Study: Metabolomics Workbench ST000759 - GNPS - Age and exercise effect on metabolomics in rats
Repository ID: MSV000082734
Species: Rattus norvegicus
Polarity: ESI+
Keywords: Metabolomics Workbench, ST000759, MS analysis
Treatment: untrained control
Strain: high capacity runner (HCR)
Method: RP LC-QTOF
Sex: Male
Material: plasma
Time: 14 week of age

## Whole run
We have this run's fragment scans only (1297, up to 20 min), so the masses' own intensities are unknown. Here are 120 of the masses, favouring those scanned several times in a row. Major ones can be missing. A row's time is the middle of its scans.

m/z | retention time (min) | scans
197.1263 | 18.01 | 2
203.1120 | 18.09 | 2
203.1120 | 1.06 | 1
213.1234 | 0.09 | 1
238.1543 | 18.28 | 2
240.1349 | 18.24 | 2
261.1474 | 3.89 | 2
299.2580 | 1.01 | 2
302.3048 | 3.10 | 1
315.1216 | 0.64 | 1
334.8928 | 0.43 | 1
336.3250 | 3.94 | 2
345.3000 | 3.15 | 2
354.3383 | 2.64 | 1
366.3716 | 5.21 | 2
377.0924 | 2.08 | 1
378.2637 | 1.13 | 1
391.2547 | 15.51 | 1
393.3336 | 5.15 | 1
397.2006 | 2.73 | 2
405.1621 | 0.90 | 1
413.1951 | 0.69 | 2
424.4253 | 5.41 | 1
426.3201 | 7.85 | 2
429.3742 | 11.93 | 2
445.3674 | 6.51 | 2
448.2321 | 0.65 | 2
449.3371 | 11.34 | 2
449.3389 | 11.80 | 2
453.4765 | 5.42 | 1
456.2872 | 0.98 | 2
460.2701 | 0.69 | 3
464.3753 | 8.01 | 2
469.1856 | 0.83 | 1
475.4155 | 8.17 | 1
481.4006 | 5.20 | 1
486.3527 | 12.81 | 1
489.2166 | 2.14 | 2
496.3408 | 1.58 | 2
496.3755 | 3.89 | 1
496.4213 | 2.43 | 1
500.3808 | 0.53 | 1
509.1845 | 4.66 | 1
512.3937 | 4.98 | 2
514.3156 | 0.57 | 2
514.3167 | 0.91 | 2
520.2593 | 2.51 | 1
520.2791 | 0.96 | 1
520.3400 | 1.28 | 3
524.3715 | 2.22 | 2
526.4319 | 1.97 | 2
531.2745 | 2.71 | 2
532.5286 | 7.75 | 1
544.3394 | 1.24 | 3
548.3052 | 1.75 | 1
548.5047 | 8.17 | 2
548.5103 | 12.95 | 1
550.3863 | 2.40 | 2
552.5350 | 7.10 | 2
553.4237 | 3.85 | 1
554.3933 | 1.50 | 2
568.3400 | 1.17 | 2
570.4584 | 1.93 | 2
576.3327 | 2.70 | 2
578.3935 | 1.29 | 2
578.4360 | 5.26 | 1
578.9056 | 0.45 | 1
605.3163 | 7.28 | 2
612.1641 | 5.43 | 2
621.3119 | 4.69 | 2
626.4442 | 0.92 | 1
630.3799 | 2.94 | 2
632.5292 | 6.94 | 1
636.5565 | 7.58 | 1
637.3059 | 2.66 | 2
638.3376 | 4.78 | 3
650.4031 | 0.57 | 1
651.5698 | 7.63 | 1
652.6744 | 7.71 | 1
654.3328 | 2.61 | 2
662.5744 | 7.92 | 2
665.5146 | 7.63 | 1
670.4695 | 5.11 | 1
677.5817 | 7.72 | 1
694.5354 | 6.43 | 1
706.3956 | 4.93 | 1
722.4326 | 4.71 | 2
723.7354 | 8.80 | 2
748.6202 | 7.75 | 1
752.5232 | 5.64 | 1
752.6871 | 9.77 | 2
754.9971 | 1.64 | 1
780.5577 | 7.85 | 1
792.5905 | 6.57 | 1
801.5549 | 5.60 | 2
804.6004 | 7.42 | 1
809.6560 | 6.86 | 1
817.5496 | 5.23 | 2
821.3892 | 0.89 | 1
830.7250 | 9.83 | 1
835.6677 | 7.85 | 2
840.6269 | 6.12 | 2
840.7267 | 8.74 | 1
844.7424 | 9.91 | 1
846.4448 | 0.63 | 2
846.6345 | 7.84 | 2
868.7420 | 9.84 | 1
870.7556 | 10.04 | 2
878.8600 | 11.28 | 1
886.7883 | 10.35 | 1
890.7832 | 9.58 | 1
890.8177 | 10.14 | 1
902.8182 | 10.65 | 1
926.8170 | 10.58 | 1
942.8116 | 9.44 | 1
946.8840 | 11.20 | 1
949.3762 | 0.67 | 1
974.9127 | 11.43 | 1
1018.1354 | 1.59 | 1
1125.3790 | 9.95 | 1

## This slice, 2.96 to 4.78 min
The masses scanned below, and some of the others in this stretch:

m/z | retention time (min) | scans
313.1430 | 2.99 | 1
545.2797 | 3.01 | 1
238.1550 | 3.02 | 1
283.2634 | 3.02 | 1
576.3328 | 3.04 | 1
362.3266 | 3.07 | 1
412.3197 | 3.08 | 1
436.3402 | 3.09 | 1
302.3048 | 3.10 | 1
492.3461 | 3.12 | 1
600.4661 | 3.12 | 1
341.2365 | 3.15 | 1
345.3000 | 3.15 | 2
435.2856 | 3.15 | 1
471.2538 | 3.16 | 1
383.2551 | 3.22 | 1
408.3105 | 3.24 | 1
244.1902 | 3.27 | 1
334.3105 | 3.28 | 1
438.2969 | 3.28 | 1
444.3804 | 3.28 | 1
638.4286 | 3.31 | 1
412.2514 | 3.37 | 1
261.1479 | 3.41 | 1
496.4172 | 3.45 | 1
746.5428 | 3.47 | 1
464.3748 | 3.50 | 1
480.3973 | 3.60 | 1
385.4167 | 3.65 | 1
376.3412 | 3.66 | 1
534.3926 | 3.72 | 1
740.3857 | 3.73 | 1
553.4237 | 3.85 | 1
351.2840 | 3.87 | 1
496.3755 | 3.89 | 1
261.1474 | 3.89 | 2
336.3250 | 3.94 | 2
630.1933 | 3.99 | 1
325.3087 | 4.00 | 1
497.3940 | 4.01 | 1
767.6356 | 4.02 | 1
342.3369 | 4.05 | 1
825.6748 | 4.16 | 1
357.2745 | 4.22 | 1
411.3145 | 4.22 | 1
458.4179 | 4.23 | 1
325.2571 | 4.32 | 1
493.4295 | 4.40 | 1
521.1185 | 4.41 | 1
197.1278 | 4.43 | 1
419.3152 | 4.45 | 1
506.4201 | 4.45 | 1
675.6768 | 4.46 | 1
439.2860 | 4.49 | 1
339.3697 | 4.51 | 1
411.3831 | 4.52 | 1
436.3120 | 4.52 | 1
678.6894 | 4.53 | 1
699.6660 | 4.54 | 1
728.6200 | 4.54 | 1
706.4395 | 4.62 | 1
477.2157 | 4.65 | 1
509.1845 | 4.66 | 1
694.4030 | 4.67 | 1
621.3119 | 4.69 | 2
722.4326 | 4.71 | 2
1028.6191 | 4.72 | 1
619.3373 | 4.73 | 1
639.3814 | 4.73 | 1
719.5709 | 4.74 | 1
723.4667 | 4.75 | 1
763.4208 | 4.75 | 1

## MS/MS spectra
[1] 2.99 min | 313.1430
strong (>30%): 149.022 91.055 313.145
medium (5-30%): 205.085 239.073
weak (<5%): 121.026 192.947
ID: Tentative composition C19H21O4+. This ion alone may not settle the call.

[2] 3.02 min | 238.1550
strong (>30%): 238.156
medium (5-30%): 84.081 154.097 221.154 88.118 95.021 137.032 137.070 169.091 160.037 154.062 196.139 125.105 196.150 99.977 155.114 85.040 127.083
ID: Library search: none. Formula candidates: C12H20N3O2+ 0.13. By mass alone: 85.040 C3H5N2O+, 84.081 C5H10N+. Possible markers: 84.081 (lysine or pipecolate immonium).

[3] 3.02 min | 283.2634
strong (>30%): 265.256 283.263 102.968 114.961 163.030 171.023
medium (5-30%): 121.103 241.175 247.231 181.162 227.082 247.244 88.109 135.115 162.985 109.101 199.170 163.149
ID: Tentative composition C18H35O2+.

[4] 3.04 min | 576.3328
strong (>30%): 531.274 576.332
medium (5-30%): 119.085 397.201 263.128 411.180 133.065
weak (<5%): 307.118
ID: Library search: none. Formula candidates: C35H46NO6+ 0.21; C28H51NO9P+ 0.12. Losses from the precursor: C2H7N to 531.274. By mass alone: 119.085 C9H11+.

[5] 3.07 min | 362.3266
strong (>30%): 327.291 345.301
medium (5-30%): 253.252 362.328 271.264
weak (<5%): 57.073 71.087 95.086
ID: Likely the lipid MG 17:0 (C20H40O4, [M+NH4]+).

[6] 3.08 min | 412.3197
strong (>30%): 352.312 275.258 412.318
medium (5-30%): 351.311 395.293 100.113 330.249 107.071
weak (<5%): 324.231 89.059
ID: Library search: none. No formula scored well. Losses from the precursor: NH3 to 395.293. By mass alone: 107.071 C4H11O3+, 100.113 C6H14N+.

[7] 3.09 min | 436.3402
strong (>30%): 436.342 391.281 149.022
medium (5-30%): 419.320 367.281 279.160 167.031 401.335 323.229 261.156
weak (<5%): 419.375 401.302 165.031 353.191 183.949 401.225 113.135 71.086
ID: Ion formula C26H46NO4+; adduct and structure open. This scan alone may not settle the call.

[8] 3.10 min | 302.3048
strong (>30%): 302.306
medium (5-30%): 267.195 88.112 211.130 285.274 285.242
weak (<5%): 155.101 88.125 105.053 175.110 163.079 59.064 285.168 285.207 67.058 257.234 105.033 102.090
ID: Tentative composition C18H40NO2+.

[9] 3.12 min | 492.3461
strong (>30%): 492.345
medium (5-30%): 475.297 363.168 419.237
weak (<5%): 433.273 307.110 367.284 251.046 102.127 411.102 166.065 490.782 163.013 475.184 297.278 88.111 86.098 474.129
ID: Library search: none. No formula scored well. Losses from the precursor: C3H9N to 433.273. By mass alone: 102.127 C6H16N+.

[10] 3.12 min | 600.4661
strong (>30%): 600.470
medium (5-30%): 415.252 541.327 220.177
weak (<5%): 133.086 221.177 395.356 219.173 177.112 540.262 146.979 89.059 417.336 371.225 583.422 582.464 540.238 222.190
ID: Tentative composition C30H66NO10+.

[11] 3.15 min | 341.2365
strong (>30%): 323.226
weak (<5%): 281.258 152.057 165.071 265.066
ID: Probably not a sample metabolite as such: calcium adduct ion, CaC18H37O3+.

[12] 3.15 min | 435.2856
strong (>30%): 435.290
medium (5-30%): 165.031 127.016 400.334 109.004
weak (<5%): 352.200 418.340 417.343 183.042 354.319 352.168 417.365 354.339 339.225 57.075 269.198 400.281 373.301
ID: Tentative composition C22H44O6P+. This ion alone may not settle the call.

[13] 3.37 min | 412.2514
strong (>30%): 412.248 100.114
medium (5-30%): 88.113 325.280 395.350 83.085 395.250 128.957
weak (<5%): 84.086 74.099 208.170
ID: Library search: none. No formula scored well. By mass alone: 88.113 C5H14N+, 83.085 C6H11+.

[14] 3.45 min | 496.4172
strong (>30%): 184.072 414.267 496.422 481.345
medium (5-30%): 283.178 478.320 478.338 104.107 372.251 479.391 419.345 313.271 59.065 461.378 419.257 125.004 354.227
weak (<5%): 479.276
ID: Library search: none. No formula scored well. Losses from the precursor: NH3 to 479.391. By mass alone: 104.107 C5H14NO+. Possible markers: 104.107 (choline).

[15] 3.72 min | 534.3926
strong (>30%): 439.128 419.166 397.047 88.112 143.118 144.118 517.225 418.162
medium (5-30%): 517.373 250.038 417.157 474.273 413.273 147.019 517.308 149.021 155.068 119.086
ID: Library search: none. No formula scored well. By mass alone: 119.086 C9H11+, 88.112 C5H14N+.

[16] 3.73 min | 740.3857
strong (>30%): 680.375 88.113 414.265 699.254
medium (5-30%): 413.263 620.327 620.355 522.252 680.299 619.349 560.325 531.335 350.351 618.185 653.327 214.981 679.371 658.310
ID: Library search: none. No formula scored well. Losses from the precursor: C6H12O6 to 560.325. By mass alone: 88.113 C5H14N+.

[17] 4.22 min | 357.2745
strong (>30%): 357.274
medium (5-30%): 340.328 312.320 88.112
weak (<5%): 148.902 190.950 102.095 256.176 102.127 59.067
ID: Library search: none. No formula scored well. By mass alone: 102.127 C6H16N+, 88.112 C5H14N+.

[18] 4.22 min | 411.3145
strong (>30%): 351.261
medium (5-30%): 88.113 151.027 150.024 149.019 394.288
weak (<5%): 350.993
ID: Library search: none. Formula candidates: C22H43N4OS+ 0.38. By mass alone: 88.113 C5H14N+.

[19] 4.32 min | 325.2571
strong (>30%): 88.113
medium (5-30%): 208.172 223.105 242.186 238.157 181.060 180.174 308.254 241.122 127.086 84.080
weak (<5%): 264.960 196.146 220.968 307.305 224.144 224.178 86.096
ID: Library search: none. No formula scored well. By mass alone: 88.113 C5H14N+, 84.080 C5H10N+.

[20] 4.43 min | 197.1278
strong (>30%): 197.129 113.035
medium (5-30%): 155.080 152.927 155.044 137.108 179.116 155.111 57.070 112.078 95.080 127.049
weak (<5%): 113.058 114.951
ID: Tentative composition C10H17N2O2+. This ion alone may not settle the call.

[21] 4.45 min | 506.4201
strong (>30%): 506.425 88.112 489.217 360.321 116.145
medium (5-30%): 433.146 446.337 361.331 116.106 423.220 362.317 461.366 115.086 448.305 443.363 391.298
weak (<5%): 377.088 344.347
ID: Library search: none. No formula scored well. By mass alone: 115.086 C5H11N2O+, 88.112 C5H14N+.

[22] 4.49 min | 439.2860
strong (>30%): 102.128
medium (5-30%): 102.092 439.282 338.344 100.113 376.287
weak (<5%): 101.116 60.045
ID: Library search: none. No formula scored well. By mass alone: 102.128 C6H16N+, 102.092 C5H12NO+.

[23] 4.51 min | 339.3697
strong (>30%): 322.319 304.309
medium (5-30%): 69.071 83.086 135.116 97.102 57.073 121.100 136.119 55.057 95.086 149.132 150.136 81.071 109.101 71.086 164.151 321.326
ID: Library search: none. No formula scored well. By mass alone: 109.101 C8H13+, 97.102 C7H13+, 95.086 C7H11+, 83.086 C6H11+, 81.071 C6H9+.

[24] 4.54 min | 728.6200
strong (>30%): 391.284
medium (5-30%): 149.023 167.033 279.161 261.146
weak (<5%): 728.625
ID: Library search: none. Formula candidates: C46H82NO5+ 0.66. The first would be C46H78O5 as [M+NH4]+.

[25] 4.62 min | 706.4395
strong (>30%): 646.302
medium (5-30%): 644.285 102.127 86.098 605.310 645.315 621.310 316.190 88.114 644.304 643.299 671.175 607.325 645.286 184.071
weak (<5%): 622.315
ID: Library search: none. No formula scored well. By mass alone: 102.127 C6H16N+, 86.098 C5H12N+.

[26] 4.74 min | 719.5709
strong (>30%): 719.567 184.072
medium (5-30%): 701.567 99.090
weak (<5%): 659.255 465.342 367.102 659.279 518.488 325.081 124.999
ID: Likely formula C39H79N2O7P ([M+H]+, ion C39H80N2O7P+).

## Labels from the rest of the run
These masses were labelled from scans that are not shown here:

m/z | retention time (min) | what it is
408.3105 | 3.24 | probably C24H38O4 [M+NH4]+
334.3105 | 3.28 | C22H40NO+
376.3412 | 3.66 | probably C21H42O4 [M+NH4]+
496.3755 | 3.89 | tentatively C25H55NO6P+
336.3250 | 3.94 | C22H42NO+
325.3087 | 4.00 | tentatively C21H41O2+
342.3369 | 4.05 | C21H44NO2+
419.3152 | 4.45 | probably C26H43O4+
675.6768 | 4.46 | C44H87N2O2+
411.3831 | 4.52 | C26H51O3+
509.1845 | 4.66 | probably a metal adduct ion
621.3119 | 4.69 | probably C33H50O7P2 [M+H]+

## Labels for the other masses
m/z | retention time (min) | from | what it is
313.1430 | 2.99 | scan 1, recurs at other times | tentatively C19H21O4+ (perhaps background, or a peak's tail)
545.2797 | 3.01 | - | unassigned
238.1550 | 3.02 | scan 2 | unassigned
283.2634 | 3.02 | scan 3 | tentatively C18H35O2+
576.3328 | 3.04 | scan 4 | unassigned
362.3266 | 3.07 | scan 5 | likely MG 17:0, C20H40O4 [M+NH4]+
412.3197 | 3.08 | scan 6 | unassigned
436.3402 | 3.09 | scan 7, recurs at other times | probably C26H46NO4+ (perhaps background, or a peak's tail)
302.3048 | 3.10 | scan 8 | tentatively C18H40NO2+
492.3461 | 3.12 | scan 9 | unassigned
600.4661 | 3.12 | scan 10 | tentatively C30H66NO10+
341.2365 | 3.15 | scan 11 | probably a calcium adduct ion
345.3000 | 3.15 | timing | probably [M+H]+ of the molecule that gives 362.3266 (likely MG 17:0)
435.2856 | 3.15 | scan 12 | tentatively C22H44O6P+
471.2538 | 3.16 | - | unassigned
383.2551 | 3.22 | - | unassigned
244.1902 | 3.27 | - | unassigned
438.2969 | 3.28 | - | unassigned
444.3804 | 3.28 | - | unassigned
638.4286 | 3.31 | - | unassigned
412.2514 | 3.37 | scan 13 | unassigned
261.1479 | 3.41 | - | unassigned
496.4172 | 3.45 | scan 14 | unassigned
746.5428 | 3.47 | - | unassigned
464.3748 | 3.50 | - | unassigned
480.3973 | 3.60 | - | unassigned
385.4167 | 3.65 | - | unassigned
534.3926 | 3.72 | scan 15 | unassigned
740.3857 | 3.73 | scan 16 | unassigned
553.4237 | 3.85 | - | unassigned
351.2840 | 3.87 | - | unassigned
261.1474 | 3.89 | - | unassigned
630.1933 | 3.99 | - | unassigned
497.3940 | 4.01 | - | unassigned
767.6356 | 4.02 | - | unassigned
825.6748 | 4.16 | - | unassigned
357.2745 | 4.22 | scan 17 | unassigned
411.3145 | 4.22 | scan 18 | unassigned
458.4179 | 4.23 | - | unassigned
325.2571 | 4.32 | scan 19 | unassigned
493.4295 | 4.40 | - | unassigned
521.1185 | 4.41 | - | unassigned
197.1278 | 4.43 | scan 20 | tentatively C10H17N2O2+
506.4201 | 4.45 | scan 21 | unassigned
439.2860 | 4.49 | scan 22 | unassigned
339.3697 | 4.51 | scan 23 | unassigned
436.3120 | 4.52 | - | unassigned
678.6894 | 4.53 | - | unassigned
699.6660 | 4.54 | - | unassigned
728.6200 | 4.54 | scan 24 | unassigned
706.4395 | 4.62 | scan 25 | unassigned
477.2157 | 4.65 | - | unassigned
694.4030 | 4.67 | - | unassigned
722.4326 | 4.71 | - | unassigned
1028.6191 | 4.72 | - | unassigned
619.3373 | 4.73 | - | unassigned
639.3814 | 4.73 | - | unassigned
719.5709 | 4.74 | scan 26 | probably C39H79N2O7P [M+H]+
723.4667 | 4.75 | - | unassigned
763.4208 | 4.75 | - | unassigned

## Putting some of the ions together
- At 3.07 min, 2 masses probably come from one molecule, likely MG 17:0 (C20H40O4): 362.3266 [M+NH4]+ and 345.3000 [M+H]+.